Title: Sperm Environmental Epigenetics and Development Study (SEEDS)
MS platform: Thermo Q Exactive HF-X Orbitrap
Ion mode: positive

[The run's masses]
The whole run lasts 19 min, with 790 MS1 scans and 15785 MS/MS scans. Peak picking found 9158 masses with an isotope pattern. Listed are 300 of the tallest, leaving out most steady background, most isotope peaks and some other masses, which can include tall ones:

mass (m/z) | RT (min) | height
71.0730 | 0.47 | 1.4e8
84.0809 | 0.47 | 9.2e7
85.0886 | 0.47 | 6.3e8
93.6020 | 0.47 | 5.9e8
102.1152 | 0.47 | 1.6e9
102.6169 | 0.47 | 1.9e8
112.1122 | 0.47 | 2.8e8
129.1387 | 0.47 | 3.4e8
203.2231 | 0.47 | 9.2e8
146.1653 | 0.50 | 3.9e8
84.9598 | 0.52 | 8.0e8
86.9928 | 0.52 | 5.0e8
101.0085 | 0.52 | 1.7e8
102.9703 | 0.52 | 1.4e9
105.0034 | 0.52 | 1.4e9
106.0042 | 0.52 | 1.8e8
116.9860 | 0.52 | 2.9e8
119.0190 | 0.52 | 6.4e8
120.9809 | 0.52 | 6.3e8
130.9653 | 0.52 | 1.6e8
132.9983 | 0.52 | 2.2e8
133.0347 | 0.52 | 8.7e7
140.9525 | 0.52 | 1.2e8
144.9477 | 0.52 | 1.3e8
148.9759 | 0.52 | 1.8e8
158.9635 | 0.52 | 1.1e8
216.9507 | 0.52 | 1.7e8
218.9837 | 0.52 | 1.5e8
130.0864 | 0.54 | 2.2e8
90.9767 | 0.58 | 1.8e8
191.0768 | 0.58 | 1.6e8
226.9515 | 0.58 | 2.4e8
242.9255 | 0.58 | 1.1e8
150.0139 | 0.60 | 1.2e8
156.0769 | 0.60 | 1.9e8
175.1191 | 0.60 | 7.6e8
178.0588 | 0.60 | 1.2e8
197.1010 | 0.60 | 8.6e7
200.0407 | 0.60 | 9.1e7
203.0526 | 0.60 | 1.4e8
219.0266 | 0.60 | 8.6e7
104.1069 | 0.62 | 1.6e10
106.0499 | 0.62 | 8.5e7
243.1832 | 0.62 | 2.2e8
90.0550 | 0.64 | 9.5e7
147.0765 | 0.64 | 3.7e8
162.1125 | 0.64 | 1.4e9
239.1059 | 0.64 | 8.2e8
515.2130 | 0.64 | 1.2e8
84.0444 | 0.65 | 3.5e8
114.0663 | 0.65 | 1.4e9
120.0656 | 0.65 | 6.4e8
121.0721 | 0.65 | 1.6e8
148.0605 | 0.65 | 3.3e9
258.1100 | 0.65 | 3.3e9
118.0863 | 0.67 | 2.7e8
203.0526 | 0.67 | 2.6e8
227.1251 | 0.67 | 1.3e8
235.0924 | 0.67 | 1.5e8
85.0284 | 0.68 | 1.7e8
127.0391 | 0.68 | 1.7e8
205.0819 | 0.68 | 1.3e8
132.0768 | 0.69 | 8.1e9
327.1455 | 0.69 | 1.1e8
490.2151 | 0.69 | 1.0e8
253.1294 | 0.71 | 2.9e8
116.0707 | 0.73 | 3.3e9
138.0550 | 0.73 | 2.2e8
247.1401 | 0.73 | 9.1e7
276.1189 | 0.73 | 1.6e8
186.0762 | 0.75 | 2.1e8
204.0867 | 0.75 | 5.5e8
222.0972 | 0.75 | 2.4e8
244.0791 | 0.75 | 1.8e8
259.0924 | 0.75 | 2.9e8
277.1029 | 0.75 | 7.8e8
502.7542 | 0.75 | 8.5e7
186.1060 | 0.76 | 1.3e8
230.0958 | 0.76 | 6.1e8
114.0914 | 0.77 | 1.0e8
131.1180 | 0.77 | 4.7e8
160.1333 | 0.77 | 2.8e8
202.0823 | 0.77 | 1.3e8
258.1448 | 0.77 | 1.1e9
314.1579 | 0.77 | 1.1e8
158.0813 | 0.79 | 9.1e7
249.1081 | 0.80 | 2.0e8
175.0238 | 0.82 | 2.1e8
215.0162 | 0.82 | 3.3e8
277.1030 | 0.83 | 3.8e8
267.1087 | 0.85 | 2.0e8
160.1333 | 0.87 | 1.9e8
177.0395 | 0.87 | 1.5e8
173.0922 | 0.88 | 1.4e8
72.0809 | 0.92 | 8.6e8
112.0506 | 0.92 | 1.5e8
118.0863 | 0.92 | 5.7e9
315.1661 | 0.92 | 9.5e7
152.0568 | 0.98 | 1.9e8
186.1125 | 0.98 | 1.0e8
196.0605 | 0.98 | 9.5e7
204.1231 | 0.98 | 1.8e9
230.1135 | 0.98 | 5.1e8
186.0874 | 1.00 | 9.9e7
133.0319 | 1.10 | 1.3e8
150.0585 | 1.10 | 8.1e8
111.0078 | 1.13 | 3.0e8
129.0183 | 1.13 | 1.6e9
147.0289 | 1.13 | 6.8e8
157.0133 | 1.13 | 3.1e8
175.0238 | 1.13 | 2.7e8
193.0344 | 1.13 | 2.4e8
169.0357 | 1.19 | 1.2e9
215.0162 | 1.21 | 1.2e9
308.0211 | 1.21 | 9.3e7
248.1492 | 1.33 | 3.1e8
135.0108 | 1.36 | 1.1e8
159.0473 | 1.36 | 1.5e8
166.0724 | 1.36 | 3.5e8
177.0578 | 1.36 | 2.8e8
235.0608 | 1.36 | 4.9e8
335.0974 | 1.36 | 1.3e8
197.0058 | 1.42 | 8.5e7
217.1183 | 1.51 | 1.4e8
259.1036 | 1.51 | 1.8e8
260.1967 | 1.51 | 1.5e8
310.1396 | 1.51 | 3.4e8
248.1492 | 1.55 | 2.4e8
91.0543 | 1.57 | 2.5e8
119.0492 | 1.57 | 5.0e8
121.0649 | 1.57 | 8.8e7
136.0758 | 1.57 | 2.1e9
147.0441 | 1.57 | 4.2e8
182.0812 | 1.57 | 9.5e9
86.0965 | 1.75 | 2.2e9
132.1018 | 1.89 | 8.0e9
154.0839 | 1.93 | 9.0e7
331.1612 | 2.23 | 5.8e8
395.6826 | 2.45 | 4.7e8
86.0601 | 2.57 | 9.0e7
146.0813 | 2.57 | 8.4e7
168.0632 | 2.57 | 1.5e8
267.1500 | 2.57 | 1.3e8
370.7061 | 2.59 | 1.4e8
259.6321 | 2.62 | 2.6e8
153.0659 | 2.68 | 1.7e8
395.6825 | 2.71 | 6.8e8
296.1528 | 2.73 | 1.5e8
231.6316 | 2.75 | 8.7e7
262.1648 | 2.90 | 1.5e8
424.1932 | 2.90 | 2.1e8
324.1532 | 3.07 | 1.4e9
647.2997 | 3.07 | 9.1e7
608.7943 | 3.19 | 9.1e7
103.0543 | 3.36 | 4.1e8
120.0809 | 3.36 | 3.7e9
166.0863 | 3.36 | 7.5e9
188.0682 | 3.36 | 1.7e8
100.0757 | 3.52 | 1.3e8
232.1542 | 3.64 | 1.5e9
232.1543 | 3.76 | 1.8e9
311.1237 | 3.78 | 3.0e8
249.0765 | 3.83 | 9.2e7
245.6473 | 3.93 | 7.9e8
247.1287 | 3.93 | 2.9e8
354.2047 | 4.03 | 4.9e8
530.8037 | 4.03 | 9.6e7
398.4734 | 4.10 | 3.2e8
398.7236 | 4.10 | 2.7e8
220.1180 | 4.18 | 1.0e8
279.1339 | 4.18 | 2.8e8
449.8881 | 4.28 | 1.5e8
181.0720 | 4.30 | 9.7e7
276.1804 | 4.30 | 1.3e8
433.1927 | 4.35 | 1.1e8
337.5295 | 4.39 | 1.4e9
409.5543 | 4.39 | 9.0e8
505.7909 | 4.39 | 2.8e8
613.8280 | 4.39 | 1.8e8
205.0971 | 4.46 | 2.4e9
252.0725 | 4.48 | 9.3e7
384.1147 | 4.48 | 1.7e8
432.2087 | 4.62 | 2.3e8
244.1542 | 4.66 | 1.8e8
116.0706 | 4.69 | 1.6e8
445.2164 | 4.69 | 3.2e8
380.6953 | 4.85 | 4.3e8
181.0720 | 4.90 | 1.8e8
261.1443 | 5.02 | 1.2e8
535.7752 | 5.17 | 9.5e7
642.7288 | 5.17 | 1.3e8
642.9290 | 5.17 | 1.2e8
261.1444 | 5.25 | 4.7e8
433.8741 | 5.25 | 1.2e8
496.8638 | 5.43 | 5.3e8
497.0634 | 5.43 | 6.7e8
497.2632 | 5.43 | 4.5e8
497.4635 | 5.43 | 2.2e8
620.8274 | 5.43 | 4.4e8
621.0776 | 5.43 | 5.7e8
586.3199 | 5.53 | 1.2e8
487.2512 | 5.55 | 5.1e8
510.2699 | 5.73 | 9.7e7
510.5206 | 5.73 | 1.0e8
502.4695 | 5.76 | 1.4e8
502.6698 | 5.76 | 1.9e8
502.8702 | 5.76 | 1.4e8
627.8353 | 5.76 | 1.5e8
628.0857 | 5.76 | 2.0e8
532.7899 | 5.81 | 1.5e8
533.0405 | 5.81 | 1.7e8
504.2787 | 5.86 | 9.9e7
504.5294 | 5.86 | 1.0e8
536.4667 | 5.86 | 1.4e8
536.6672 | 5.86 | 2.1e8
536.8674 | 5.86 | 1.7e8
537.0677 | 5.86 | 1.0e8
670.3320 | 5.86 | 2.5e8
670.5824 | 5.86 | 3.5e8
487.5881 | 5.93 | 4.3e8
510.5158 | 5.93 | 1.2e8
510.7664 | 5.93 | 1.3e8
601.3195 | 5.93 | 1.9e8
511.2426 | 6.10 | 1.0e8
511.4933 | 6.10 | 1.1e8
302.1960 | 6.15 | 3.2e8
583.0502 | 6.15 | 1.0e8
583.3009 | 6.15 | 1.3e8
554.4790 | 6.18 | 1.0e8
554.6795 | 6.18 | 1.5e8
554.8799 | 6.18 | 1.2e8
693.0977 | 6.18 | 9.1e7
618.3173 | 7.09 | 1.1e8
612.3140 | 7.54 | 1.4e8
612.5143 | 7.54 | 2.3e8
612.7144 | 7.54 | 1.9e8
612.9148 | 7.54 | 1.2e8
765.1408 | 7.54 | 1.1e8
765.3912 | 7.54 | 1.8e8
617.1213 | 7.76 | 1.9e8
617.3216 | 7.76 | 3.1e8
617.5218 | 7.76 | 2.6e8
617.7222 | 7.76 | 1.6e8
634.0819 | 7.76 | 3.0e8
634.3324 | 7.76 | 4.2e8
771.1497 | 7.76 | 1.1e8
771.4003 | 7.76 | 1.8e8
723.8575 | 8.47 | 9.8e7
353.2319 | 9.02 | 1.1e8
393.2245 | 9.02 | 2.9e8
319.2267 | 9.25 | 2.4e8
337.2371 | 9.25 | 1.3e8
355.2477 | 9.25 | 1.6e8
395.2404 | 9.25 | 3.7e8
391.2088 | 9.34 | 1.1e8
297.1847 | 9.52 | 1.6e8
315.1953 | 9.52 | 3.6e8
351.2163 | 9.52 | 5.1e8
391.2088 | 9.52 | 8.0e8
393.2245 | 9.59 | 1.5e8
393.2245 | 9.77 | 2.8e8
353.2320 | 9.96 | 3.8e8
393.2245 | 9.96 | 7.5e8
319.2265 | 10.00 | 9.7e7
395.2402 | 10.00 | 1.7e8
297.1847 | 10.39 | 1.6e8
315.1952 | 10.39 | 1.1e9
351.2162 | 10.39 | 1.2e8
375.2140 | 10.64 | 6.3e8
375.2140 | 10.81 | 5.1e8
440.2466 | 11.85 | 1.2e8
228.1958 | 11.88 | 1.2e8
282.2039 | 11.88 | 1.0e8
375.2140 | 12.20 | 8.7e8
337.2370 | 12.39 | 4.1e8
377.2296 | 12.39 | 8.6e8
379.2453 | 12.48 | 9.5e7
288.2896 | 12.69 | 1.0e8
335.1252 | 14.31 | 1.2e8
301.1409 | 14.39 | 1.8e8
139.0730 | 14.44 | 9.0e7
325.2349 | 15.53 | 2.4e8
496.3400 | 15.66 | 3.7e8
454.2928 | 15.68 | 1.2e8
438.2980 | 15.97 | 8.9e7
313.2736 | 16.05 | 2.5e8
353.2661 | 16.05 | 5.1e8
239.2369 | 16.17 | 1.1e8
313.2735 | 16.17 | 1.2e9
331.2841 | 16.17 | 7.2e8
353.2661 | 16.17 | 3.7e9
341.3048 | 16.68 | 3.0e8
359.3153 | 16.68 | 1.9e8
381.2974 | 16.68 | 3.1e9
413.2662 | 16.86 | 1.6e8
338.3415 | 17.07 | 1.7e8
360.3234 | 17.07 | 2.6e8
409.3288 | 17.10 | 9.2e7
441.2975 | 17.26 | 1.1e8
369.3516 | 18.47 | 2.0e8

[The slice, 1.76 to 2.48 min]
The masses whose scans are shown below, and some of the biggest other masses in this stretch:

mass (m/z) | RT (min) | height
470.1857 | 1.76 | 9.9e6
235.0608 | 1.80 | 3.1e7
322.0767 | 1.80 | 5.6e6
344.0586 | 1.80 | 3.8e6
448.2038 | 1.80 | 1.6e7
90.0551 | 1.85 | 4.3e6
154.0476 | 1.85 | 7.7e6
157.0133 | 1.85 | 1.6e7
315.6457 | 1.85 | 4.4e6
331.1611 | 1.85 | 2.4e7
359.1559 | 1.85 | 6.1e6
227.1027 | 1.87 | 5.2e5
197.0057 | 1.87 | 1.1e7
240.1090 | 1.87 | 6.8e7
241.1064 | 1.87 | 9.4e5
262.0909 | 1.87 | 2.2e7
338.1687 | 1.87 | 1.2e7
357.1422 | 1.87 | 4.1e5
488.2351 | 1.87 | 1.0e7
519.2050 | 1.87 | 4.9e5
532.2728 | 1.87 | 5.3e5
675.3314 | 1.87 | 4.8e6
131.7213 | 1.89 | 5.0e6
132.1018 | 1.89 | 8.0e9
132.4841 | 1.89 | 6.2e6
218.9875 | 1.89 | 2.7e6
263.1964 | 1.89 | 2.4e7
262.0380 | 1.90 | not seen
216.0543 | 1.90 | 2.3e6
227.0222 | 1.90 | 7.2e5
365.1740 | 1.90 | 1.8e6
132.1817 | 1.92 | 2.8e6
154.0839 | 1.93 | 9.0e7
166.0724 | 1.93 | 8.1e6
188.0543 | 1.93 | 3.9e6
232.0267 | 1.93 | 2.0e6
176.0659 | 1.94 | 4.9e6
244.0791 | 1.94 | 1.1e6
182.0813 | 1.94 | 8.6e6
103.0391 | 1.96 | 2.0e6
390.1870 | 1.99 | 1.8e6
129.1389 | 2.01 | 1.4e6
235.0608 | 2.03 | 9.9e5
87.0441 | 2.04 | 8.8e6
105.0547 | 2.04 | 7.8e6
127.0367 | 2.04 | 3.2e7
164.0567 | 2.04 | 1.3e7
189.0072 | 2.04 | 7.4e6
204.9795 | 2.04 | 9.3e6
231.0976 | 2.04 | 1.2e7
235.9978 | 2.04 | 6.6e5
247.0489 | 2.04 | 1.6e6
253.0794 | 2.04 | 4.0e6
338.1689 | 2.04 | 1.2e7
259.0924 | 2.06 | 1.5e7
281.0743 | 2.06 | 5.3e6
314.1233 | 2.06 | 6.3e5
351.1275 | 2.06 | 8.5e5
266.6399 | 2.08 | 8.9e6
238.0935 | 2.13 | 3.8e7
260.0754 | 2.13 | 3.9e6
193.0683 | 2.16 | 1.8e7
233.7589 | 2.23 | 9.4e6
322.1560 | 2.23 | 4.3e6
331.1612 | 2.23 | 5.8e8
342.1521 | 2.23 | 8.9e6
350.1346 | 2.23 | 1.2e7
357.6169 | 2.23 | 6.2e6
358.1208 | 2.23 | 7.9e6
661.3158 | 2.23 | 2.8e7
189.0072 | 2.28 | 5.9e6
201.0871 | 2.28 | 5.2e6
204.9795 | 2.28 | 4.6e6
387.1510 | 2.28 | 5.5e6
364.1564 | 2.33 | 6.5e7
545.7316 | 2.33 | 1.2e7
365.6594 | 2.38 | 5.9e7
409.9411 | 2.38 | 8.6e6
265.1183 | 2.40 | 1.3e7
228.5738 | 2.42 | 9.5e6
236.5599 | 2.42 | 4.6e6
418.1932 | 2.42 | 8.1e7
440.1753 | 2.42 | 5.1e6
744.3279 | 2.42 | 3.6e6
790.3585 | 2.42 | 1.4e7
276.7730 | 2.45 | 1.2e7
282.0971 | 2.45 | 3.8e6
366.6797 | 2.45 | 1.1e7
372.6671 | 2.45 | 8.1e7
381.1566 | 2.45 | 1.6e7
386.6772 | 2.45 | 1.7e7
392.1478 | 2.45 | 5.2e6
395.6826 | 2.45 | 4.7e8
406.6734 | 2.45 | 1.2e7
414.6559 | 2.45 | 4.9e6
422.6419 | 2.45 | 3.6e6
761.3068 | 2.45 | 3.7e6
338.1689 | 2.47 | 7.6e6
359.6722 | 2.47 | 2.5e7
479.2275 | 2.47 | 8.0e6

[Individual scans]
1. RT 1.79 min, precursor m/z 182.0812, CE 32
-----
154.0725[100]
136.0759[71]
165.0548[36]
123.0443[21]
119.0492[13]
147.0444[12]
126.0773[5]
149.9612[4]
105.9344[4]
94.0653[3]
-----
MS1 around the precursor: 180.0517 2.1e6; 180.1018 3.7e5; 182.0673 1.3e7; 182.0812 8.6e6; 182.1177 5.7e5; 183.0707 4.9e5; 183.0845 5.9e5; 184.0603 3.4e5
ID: The ion is C9H12NO3+. (p = 1.00) The spectrum may be mixed.
Fragment ions: m/z 165.0548 C9H9O3+ loss of NH3; m/z 147.0444 C9H7O2+ loss of H2O + NH3; m/z 136.0759 C8H10NO+ loss of CH2O2; m/z 123.0443 C7H7O2+ loss of C2H5NO; m/z 119.0492 C8H7O+ loss of CH5NO2

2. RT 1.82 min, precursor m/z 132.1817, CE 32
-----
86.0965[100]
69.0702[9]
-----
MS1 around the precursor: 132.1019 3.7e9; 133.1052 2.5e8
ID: No annotation. The spectrum may be mixed.

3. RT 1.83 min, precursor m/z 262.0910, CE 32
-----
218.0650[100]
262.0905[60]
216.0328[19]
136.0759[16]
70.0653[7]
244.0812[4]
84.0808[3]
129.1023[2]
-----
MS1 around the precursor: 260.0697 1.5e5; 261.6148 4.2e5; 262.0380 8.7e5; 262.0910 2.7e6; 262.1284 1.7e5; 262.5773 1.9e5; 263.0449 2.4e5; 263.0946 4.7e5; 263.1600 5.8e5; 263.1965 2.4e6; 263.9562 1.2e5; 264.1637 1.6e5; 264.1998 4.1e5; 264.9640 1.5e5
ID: [M+Na]+ of C9H13N5O3; best candidate, uncertain: Dihydrobiopterin, CC(O)C(O)C1=Nc2c([nH]c(N)nc2=O)NC1. (p = 0.63).
Structure candidates for C9H13N5O3 [M+Na]+, most likely first: Dihydrobiopterin, CC(O)C(O)C1=Nc2c([nH]c(N)nc2=O)NC1 63%; something else 37%
Fragment ions: m/z 262.0905 C9H13N5NaO3+ (precursor); m/z 244.0812 C9H11N5NaO2+ loss of H2O; m/z 218.0650 C7H9N5NaO2+ loss of C2H4O; m/z 70.0653 C4H8N+

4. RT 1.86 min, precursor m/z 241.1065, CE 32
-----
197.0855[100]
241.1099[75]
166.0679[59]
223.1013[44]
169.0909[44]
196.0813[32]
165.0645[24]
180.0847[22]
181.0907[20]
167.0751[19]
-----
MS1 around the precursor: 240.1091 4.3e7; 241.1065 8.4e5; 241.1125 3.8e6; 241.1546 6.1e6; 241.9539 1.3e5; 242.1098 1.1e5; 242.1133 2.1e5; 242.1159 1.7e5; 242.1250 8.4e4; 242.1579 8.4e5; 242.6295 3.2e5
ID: Unassigned. The spectrum may be mixed.

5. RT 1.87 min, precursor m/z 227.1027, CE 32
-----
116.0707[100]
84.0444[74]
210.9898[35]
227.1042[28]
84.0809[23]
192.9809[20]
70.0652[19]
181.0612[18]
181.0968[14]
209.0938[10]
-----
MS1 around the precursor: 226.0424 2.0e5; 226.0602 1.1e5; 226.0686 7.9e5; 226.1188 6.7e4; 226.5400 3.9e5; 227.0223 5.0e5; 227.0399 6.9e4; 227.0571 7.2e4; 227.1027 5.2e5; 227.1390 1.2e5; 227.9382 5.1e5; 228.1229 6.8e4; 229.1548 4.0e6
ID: Likely PyroGlu-Pro, O=C1CCC(C(=O)N2CCCC2C(=O)O)N1 or a close isomer (C10H14N2O4, [M+H]+). (p = 0.78) Class: Carboxylic acids and derivatives. The spectrum may be mixed.
Structure candidates, most likely first: PyroGlu-Pro, O=C1CCC(C(=O)N2CCCC2C(=O)O)N1 as [M+H]+ 41%; Glu-Pro, NC(CCC(=O)O)C(=O)N1CCCC1C(=O)O as [M+H-H2O]+ 6%; something else 53%
Fragment ions: m/z 227.1042 C10H15N2O4+ (precursor); m/z 181.0968 C9H13N2O2+ loss of CH2O2; m/z 181.0612 C8H9N2O3+ loss of C2H6O; m/z 116.0707 C5H10NO2+; m/z 84.0809 C5H10N+; m/z 84.0444 C4H6NO+; m/z 70.0652 C4H8N+

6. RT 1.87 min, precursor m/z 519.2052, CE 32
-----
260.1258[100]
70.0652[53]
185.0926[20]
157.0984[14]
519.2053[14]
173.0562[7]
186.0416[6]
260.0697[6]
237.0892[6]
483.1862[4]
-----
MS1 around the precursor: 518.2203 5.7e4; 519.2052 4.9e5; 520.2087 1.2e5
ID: Small ions: 173.0562 C6H9N2O4+, 70.0652 C4H8N+.

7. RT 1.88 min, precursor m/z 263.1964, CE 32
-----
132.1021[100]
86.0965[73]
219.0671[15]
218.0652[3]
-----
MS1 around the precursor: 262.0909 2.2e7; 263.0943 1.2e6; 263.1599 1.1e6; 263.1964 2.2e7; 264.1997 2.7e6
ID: The ion is C12H27N2O4+. (p = 1.00). Class: Carboxylic acids and derivatives.
Fragment ions: m/z 132.1021 C6H14NO2+; m/z 86.0965 C5H12N+

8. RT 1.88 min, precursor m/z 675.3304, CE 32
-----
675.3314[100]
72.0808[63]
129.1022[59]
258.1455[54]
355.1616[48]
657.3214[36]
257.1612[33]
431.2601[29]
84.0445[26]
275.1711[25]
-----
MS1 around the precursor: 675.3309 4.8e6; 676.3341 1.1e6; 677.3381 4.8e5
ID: Candidate ion formulas, none certain: C27H47N8O12+, score 0.42. Precursor loses H2O to 657.3214. Small ions: 129.1022 C6H13N2O+, 84.0445 C4H6NO+, 72.0808 C4H10N+.

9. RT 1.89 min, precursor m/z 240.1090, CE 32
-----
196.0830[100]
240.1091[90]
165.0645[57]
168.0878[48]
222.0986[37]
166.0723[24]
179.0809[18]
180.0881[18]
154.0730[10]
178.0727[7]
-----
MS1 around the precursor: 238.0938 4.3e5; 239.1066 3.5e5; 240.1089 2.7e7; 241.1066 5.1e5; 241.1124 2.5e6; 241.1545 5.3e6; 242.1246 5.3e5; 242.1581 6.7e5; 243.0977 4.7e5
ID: Comes out with scan 3, and together they fit one molecule, C9H13N5O3, as [M+Na]+ there and [M+H]+ here. Dihydrobiopterin, C9H13N5O3, [M+H]+, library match (level 2). SMILES CC(O)C(O)C1=Nc2c([nH]c(N)nc2=O)NC1. Compound class: Organoheterocyclic compounds > Pteridines and derivatives.
Fragment ions: m/z 240.1091 C9H14N5O3+ (precursor); m/z 222.0986 C9H12N5O2+ loss of H2O; m/z 196.0830 C7H10N5O2+ loss of C2H4O; m/z 180.0881 C7H10N5O+ loss of C2H4O2; m/z 178.0727 C7H8N5O+ loss of C2H6O2; m/z 168.0878 C6H10N5O+ loss of C3H4O2; m/z 166.0723 C6H8N5O+ from *C1=Nc2c([nH]c(N)nc2=O)NC1; m/z 165.0645 C6H7N5O+•; m/z 154.0730 C5H8N5O+ loss of C4H6O2

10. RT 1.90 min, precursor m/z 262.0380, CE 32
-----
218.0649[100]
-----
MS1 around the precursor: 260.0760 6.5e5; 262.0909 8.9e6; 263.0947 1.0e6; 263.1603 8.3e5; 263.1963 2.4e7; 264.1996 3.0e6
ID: The ion is C9H12NO6S+. This scan alone may not settle the call.

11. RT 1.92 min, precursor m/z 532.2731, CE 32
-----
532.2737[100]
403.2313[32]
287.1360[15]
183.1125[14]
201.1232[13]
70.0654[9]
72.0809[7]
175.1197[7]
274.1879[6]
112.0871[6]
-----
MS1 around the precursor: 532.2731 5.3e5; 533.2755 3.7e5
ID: Precursor loses C5H7NO3 to 403.2313. Small ions: 112.0871 C5H10N3+, 72.0809 C4H10N+, 70.0654 C4H8N+.

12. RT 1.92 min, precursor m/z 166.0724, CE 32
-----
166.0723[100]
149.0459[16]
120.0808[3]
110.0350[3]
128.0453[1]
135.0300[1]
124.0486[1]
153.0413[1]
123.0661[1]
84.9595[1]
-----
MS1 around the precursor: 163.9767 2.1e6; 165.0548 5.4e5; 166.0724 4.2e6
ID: The ion is C6H8N5O+. (p = 1.00). Class: Imidazopyrimidines. Possibly formed in the source.
Fragment ions: m/z 166.0723 C6H8N5O+ (precursor); m/z 149.0459 C6H5N4O+ loss of NH3; m/z 135.0300 C5H3N4O+ loss of CH5N; m/z 110.0350 C4H4N3O+ loss of C2H4N2

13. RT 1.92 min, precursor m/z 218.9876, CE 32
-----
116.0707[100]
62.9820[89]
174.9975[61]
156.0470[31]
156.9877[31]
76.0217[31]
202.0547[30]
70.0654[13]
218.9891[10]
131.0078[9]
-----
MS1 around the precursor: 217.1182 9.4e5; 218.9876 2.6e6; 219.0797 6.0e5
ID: Precursor loses CO2 to 174.9975.

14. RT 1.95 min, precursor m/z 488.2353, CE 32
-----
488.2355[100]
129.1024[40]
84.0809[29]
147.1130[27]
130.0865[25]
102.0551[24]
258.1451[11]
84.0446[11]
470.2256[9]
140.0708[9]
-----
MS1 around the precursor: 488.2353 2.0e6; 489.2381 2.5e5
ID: C20H34N5O9+; most likely C20H33N5O9 as [M+H]+. No structure assigned. (p = 0.90). Class: Polypeptides.
Structure candidates, most likely first: CC(O)C(NC(=O)C1CCC(=O)N1)C(=O)NC(CCC(=O)O)C(=O)NC(CCCCN)C(=O)O as [M+H]+ (in silico) 9%; CC(O)C(NC(=O)C(N)CCC(=O)O)C(=O)NC(CCC(=O)O)C(=O)NC(CCCCN)C(=O)O as [M+H-H2O]+ (in silico) 4%; something else 87%
Fragment ions: m/z 488.2355 C20H34N5O9+ (precursor); m/z 470.2256 C20H32N5O8+ loss of H2O; m/z 258.1451 C11H20N3O4+; m/z 147.1130 C6H15N2O2+; m/z 140.0708 C7H10NO2+; m/z 130.0865 C6H12NO2+; m/z 129.1024 C6H13N2O+; m/z 102.0551 C4H8NO2+; m/z 84.0809 C5H10N+; m/z 84.0446 C4H6NO+

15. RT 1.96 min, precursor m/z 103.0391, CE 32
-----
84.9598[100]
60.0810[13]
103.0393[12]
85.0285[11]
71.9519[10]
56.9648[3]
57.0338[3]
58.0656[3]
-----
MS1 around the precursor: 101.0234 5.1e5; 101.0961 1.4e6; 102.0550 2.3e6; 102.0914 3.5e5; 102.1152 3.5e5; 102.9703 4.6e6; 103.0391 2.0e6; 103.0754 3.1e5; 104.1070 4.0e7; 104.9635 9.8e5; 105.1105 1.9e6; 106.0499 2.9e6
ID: C4H7O3+; most likely C4H6O3 as [M+H]+. No structure assigned. Much of the strong signal is not assigned to this ion. The spectrum may be mixed.

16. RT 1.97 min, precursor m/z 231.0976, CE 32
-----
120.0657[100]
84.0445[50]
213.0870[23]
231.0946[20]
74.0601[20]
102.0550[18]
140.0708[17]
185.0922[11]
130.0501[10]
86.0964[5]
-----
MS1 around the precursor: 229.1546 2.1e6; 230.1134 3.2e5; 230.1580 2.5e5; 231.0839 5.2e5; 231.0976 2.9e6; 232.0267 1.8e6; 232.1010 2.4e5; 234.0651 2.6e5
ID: The ion is C9H15N2O5+. (p = 1.00). Class: Carboxylic acids and derivatives.
Structure candidates, most likely first: CC(O)C(NC(=O)C1CCC(=O)N1)C(=O)O as [M+H]+ 25%; Glu-Thr, CC(O)C(NC(=O)C(N)CCC(=O)O)C(=O)O as [M+H-H2O]+ 20%; gamma-glutamylthreonine, CC(O)C(NC(=O)CCC(N)C(=O)O)C(=O)O as [M+H-H2O]+ 4%; something else 51%
Fragment ions: m/z 213.0870 C9H13N2O4+ loss of H2O; m/z 185.0922 C8H13N2O3+ loss of CH2O2; m/z 140.0708 C7H10NO2+ loss of C2H5NO3; m/z 130.0501 C5H8NO3+; m/z 120.0657 C4H10NO3+; m/z 102.0550 C4H8NO2+; m/z 86.0964 C5H12N+; m/z 84.0445 C4H6NO+; m/z 74.0601 C3H8NO+

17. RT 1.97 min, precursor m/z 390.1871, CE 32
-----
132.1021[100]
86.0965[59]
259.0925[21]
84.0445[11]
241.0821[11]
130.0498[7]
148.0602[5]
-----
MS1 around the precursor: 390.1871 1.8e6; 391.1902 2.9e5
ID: Tentatively Glu-Glu-Ile, CCC(C)C(NC(=O)C(CCC(=O)O)NC(=O)C(N)CCC(=O)O)C(=O)O or a related isomer (C16H27N3O8, [M+H]+). (p = 0.50).
Structure candidates for C16H27N3O8 [M+H]+, most likely first: Glu-Glu-Ile, CCC(C)C(NC(=O)C(CCC(=O)O)NC(=O)C(N)CCC(=O)O)C(=O)O 30%; Glu-Glu-Leu, CC(C)CC(NC(=O)C(CCC(=O)O)NC(=O)C(N)CCC(=O)O)C(=O)O 10%; Glu-Ile-Glu, CCC(C)C(NC(=O)C(N)CCC(=O)O)C(=O)NC(CCC(=O)O)C(=O)O 3%; something else 57%
Fragment ions: m/z 259.0925 C10H15N2O6+; m/z 241.0821 C10H13N2O5+; m/z 148.0602 C5H10NO4+; m/z 132.1021 C6H14NO2+; m/z 130.0498 C5H8NO3+; m/z 86.0965 C5H12N+; m/z 84.0445 C4H6NO+

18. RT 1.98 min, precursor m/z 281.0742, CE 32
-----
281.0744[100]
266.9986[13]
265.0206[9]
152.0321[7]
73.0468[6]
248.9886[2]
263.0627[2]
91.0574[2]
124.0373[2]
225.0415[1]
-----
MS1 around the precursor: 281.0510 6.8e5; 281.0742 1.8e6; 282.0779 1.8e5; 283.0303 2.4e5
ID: Reads as siloxane background ion. (p = 0.98)

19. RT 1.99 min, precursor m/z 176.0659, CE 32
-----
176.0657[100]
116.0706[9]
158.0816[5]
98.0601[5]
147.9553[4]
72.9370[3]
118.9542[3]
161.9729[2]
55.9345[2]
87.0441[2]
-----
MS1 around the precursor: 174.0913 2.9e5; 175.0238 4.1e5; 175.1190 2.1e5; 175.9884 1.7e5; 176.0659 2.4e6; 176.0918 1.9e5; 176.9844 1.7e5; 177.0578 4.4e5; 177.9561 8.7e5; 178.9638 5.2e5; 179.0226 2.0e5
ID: Reads as inorganic or metal-containing ion. This scan alone may not settle the call. (p = 0.78)

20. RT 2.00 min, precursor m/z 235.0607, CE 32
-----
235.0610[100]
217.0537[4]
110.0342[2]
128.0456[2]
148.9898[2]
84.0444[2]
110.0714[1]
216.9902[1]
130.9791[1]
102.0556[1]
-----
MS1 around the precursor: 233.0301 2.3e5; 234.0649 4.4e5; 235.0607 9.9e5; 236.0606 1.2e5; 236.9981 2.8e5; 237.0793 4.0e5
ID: Reads as iron adduct ion (FeC6H17N3O3+). This scan alone may not settle the call. (p = 0.80)

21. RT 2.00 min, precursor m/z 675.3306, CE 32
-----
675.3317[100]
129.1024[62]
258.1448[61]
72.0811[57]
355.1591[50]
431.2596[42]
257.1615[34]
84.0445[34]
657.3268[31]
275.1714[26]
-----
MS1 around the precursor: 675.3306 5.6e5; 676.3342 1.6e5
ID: Small ions: 129.1024 C6H13N2O+, 84.0445 C4H6NO+, 72.0811 C4H10N+.

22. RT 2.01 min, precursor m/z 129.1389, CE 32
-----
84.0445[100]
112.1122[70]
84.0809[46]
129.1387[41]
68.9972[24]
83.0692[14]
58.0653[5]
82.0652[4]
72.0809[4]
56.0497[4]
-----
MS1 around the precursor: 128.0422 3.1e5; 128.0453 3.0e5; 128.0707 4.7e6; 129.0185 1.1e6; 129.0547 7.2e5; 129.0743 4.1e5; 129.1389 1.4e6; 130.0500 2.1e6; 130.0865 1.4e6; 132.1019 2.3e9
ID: Tentative composition C7H17N2+. The call may need more than this one scan. The spectrum may be mixed.

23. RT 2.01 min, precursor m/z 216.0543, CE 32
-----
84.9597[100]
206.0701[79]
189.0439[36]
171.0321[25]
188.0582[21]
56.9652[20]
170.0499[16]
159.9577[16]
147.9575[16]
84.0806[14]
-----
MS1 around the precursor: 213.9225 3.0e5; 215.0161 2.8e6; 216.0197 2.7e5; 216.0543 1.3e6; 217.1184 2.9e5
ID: Reads as calcium adduct ion (CaC7H14NO4+). (p = 0.83)

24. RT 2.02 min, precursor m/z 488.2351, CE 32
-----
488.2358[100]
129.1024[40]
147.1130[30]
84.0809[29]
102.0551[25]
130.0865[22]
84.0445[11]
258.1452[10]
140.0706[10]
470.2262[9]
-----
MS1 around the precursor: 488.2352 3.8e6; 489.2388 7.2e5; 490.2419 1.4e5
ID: C20H34N5O9+; most likely C20H33N5O9 as [M+H]+. No structure assigned. (p = 0.90). Class: Polypeptides.
Structure candidates, most likely first: CC(O)C(NC(=O)C1CCC(=O)N1)C(=O)NC(CCC(=O)O)C(=O)NC(CCCCN)C(=O)O as [M+H]+ (in silico) 9%; CC(O)C(NC(=O)C(N)CCC(=O)O)C(=O)NC(CCC(=O)O)C(=O)NC(CCCCN)C(=O)O as [M+H-H2O]+ (in silico) 4%; something else 87%
Fragment ions: m/z 488.2358 C20H34N5O9+ (precursor); m/z 470.2262 C20H32N5O8+ loss of H2O; m/z 258.1452 C11H20N3O4+; m/z 147.1130 C6H15N2O2+; m/z 140.0706 C7H10NO2+; m/z 130.0865 C6H12NO2+; m/z 129.1024 C6H13N2O+; m/z 102.0551 C4H8NO2+; m/z 84.0809 C5H10N+; m/z 84.0445 C4H6NO+

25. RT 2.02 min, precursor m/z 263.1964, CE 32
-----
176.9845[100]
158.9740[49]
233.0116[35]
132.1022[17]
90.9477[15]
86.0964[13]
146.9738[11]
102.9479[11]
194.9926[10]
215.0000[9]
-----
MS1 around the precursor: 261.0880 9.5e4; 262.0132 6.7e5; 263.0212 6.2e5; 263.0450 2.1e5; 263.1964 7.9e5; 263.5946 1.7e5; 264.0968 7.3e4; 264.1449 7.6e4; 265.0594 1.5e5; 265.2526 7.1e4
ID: The ion is C12H27N2O4+. This scan alone may not settle the call. Much of the strong signal is not assigned to this ion. The spectrum may be mixed.

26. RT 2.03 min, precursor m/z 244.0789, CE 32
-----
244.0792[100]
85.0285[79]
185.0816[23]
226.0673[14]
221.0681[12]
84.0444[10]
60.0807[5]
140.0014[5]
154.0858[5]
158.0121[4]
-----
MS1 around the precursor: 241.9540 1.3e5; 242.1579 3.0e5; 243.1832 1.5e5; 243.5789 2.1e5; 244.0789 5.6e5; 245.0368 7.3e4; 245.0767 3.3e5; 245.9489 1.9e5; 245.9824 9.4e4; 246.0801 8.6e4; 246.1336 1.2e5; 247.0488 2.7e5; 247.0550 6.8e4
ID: Tentatively N-acetylglucosamine, CC(=O)NC1C(O)OC(CO)C(O)C1O or a related isomer (C8H15NO6, [M+Na]+). (p = 0.53). Class: Organooxygen compounds.
Structure candidates for C8H15NO6 [M+Na]+, most likely first: N-acetylglucosamine, CC(=O)NC1C(O)OC(CO)C(O)C1O 23%; N-Acetyl-D-Mannosamine, CC(=O)NC(C=O)C(O)C(O)C(O)CO 7%; 2-ethanimidoyl-6-(hydroxymethyl)oxane-2,3,4,5-tetrol, CC(=N)C1(O)OC(CO)C(O)C(O)C1O 4%; CN(C=O)C1C(O)OC(CO)C(O)C1O 4%; something else 62%
Fragment ions: m/z 244.0792 C8H15NNaO6+ (precursor); m/z 85.0285 C4H5O2+; m/z 84.0444 C4H6NO+; m/z 60.0807 C3H10N+

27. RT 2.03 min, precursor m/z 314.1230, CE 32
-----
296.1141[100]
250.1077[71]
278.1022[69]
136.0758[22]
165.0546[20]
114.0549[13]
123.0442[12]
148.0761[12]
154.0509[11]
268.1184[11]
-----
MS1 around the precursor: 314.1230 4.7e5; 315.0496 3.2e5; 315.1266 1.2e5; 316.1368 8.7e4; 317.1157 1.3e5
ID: C14H20NO7+; most likely C14H19NO7 as [M+H]+. No structure assigned. (p = 0.95). Class: Carboxylic acids and derivatives.
Structure candidates for C14H19NO7 [M+H]+, most likely first: O=C(O)C(Cc1ccc(O)cc1)NCC1(O)OCC(O)C1O (in silico) 10%; O=C(O)C(Cc1ccc(O)cc1)NCC(=O)C(O)C(O)CO (in silico) 7%; something else 83%
Fragment ions: m/z 296.1141 C14H18NO6+ loss of H2O; m/z 278.1022 C14H16NO5+ loss of 2 H2O; m/z 268.1184 C13H18NO5+ loss of CH2O2; m/z 250.1077 C13H16NO4+ loss of CH2O2 + H2O; m/z 165.0546 C9H9O3+; m/z 154.0509 C7H8NO3+; m/z 148.0761 C9H10NO+; m/z 136.0758 C8H10NO+; m/z 123.0442 C7H7O2+; m/z 114.0549 C5H8NO2+

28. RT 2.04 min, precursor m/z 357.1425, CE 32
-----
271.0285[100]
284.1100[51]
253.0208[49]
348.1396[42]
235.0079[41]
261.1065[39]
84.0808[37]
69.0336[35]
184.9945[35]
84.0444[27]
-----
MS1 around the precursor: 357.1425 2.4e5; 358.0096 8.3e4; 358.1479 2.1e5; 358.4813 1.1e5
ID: Small ions: 84.0808 C5H10N+, 84.0444 C4H6NO+, 69.0336 C4H5O+.

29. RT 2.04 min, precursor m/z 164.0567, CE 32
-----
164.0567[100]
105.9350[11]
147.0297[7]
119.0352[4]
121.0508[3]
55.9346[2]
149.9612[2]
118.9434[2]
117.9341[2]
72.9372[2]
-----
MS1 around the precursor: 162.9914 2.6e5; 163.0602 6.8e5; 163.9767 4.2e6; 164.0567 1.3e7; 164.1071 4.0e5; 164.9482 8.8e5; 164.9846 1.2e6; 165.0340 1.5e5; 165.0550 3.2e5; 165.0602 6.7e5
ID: The ion is C6H6N5O+.

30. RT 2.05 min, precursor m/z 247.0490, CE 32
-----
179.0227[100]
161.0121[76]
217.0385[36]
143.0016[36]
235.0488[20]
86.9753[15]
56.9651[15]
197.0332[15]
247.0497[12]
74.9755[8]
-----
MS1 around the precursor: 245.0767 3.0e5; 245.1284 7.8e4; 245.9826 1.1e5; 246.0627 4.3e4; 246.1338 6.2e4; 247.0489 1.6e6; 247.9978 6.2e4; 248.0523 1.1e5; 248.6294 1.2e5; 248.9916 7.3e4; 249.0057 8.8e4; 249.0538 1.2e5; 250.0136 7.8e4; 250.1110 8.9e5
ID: Reads as metal adduct ion. (p = 0.79)

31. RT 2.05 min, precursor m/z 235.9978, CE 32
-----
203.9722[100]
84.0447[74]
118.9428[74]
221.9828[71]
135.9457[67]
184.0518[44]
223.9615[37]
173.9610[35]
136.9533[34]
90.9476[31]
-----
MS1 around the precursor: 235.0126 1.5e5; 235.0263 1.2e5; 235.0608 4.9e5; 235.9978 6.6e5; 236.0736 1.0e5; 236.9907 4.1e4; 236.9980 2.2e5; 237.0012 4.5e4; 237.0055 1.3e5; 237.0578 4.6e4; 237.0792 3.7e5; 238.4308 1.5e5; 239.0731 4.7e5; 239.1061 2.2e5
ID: Reads as inorganic or metal-containing ion. (p = 0.80)

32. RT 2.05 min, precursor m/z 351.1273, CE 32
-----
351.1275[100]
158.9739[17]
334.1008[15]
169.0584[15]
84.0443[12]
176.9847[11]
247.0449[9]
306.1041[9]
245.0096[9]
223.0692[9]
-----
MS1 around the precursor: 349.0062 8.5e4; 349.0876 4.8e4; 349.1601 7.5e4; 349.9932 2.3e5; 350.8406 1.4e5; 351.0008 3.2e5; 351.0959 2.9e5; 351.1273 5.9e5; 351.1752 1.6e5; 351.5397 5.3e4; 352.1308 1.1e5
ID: Tentative composition C13H20N4NaO6+. This scan alone may not settle the call. (p = 0.78) The spectrum may be mixed.
Fragment ions: m/z 351.1275 C13H20N4NaO6+ (precursor); m/z 334.1008 C13H17N3NaO6+ loss of NH3; m/z 223.0692 C8H12N2NaO4+; m/z 169.0584 C5H10N2NaO3+; m/z 84.0443 C4H6NO+

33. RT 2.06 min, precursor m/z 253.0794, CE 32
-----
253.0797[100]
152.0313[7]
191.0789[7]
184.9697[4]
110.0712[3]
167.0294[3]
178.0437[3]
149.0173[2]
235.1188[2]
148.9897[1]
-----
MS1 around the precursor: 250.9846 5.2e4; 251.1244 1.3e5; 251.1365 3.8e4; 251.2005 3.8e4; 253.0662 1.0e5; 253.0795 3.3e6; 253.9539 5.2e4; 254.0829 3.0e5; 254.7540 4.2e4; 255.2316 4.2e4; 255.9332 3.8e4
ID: The ion is C9H14N2NaO5+. This ion alone may not settle the call. (p = 0.98).
Fragment ions: m/z 253.0797 C9H14N2NaO5+ (precursor); m/z 191.0789 C8H12N2NaO2+ loss of CH2O3; m/z 152.0313 C5H7NNaO3+

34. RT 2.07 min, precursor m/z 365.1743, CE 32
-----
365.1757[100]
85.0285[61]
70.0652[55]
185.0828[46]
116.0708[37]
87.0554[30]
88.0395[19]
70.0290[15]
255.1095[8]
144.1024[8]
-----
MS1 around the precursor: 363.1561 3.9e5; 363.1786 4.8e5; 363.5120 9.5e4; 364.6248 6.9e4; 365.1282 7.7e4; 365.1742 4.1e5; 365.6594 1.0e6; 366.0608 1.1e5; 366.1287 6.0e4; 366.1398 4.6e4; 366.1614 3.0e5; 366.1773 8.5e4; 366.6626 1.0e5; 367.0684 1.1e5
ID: Tentative composition C15H29N2O6S+. This scan alone may not settle the call. (p = 0.73) The spectrum may be mixed.
Fragment ions: m/z 365.1757 C15H29N2O6S+ (precursor); m/z 255.1095 C12H17NO5+•; m/z 185.0828 C12H11NO+•; m/z 144.1024 C7H14NO2+; m/z 116.0708 C5H10NO2+; m/z 88.0395 C3H6NO2+; m/z 87.0554 C3H7N2O+; m/z 85.0285 C4H5O2+; m/z 70.0652 C4H8N+; m/z 70.0290 C3H4NO+

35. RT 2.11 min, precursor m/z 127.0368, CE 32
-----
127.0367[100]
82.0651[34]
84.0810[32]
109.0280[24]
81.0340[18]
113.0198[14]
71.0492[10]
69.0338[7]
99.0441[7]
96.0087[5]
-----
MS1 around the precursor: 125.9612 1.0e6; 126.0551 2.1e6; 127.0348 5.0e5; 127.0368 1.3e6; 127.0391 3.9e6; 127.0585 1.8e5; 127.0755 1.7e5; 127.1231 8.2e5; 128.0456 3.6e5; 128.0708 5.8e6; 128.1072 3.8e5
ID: Small ions: 96.0087 C4H2NO2+, 71.0492 C4H7O+. The spectrum may be mixed.

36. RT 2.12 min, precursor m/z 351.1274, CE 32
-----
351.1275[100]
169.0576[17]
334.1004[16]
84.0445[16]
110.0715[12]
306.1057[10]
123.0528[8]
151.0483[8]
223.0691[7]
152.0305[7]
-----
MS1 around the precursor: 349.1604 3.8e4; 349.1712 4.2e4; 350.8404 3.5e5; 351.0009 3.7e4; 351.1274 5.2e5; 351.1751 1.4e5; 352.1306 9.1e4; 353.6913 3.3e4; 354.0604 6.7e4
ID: Tentative composition C13H20N4NaO6+. (p = 0.79) The spectrum may be mixed.
Fragment ions: m/z 351.1275 C13H20N4NaO6+ (precursor); m/z 334.1004 C13H17N3NaO6+ loss of NH3; m/z 306.1057 C12H17N3NaO5+ loss of CH3NO; m/z 223.0691 C8H12N2NaO4+; m/z 151.0483 C5H8N2NaO2+; m/z 123.0528 C4H8N2NaO+; m/z 110.0715 C5H8N3+; m/z 84.0445 C4H6NO+

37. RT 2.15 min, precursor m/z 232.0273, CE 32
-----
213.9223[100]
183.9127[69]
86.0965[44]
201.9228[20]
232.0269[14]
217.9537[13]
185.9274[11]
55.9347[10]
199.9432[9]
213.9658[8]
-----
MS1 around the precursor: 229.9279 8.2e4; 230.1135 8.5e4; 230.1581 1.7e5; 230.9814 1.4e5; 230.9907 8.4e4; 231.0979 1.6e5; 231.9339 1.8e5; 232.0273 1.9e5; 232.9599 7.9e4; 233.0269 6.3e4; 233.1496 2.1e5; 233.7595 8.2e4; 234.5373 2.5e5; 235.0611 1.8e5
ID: Reads as inorganic or metal-containing ion. (p = 0.80)

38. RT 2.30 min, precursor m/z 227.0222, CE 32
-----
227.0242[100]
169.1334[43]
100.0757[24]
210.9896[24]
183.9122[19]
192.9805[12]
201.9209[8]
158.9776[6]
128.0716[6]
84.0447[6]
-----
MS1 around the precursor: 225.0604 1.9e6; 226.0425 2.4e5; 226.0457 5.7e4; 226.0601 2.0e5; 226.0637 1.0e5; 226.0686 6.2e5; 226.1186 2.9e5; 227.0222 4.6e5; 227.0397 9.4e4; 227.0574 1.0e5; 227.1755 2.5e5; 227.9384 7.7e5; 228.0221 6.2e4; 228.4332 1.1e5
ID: Reads as inorganic or metal-containing ion. This scan alone may not settle the call. (p = 0.78) The spectrum may be mixed.

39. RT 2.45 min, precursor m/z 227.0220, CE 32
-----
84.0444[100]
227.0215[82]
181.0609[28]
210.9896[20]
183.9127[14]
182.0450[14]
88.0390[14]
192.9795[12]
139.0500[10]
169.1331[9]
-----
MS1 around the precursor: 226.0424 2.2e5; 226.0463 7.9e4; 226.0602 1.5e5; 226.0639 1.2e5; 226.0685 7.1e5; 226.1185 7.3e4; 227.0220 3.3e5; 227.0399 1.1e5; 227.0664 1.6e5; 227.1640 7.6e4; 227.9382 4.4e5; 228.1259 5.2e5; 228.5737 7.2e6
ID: Reads as metal adduct ion. (p = 0.53) The spectrum may be mixed.

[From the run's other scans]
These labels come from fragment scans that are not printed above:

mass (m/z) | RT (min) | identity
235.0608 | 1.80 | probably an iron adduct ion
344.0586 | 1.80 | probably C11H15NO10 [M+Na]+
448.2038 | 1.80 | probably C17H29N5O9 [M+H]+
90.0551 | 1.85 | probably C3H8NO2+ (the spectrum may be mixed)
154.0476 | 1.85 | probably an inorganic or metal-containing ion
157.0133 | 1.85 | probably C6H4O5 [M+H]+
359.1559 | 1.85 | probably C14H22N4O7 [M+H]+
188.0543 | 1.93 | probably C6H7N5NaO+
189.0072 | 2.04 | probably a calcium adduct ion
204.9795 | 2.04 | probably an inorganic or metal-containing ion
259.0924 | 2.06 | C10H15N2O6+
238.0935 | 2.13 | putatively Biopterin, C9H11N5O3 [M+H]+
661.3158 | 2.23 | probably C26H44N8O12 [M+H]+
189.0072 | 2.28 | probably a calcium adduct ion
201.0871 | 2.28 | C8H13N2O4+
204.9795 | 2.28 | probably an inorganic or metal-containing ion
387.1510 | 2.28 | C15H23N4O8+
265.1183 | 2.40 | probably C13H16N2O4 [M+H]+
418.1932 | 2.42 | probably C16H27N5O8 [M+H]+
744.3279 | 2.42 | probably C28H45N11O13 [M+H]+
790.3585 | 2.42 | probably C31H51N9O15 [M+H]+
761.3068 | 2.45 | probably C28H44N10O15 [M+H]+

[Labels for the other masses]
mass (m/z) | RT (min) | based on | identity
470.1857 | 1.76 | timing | probably [M+Na]+ of the molecule that gives 448.2038 (C17H29N5O9)
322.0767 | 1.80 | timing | probably [M+H]+ of the molecule that gives 344.0586 (C11H15NO10)
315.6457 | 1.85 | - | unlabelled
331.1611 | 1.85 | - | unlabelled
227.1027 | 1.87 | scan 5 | likely PyroGlu-Pro or an isomer, C10H14N2O4 [M+H]+ (the spectrum may be mixed)
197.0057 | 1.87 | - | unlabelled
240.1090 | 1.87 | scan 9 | putatively Dihydrobiopterin, C9H13N5O3 [M+H]+
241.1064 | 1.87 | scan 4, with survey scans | probably an isotope peak of 240.1090
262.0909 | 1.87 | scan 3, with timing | probably [M+Na]+ of the molecule that gives 240.1090 (putatively Dihydrobiopterin)
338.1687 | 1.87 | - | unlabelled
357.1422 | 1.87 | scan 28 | unlabelled
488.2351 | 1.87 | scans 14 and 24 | probably C20H33N5O9 [M+H]+
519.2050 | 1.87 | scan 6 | unlabelled
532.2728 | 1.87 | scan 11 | unlabelled
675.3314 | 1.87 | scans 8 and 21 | unlabelled
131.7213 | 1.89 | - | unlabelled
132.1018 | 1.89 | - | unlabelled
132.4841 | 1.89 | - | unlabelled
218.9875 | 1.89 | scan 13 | unlabelled
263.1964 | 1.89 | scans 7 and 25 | C12H27N2O4+
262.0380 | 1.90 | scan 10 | probably C9H12NO6S+ (not in the survey scan, so doubtful)
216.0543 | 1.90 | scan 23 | probably a calcium adduct ion
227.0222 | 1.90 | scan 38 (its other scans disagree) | probably an inorganic or metal-containing ion
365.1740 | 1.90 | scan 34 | tentatively C15H29N2O6S+ (the spectrum may be mixed)
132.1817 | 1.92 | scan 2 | unlabelled
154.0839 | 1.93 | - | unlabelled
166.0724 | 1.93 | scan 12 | C6H8N5O+
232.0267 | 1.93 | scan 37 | probably an inorganic or metal-containing ion
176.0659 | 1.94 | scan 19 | probably an inorganic or metal-containing ion
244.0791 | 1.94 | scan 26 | tentatively N-acetylglucosamine or an isomer, C8H15NO6 [M+Na]+
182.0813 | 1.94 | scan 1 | C9H12NO3+ (the spectrum may be mixed)
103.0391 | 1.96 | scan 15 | probably C4H6O3 [M+H]+ (the spectrum may be mixed)
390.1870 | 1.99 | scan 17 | tentatively Glu-Glu-Ile or an isomer, C16H27N3O8 [M+H]+
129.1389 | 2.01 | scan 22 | tentatively C7H17N2+ (the spectrum may be mixed)
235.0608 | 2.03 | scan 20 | probably an iron adduct ion
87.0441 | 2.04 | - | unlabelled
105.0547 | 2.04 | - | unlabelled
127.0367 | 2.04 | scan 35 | unlabelled
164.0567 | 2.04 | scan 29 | probably C6H6N5O+
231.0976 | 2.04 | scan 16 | C9H15N2O5+
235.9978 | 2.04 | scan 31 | probably an inorganic or metal-containing ion
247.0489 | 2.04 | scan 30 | probably a metal adduct ion
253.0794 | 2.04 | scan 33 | probably C9H14N2NaO5+
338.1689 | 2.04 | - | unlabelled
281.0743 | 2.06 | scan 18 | probably a siloxane background ion
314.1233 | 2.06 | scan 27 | probably C14H19NO7 [M+H]+
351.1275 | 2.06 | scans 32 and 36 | tentatively C13H20N4NaO6+ (the spectrum may be mixed)
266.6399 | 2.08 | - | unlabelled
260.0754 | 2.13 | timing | probably [M+Na]+ of the molecule that gives 238.0935 (putatively Biopterin)
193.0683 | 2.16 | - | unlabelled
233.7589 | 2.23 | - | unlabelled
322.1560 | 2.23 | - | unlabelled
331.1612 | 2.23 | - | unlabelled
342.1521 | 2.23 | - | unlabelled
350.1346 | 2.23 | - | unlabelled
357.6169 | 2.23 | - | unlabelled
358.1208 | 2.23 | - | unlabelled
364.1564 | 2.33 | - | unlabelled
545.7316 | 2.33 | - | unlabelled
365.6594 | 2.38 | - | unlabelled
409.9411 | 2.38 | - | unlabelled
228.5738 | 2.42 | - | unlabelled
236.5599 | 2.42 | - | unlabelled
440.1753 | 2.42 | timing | probably [M+Na]+ of the molecule that gives 418.1932 (C16H27N5O8)
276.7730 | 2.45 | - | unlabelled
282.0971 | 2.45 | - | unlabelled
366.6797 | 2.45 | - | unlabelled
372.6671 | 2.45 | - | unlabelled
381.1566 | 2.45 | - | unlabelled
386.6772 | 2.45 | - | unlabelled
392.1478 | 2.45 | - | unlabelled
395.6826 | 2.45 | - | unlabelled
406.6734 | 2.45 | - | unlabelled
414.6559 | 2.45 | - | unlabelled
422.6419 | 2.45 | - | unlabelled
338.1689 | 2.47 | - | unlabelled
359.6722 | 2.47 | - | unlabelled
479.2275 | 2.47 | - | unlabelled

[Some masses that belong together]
- At 1.80 min, 2 masses probably come from one molecule, C17H29N5O9: 448.2038 [M+H]+ and 470.1857 [M+Na]+.
- At 1.80 min, 2 masses probably come from one molecule, C11H15NO10: 344.0586 [M+Na]+ and 322.0767 [M+H]+.
- At 1.87 min, 2 masses probably come from one molecule, putatively Dihydrobiopterin (C9H13N5O3): 240.1090 [M+H]+ and 262.0909 [M+Na]+.
- At 2.13 min, 2 masses probably come from one molecule, putatively Biopterin (C9H11N5O3): 238.0935 [M+H]+ and 260.0754 [M+Na]+.
- At 2.42 min, 2 masses probably come from one molecule, C16H27N5O8: 418.1932 [M+H]+ and 440.1753 [M+Na]+.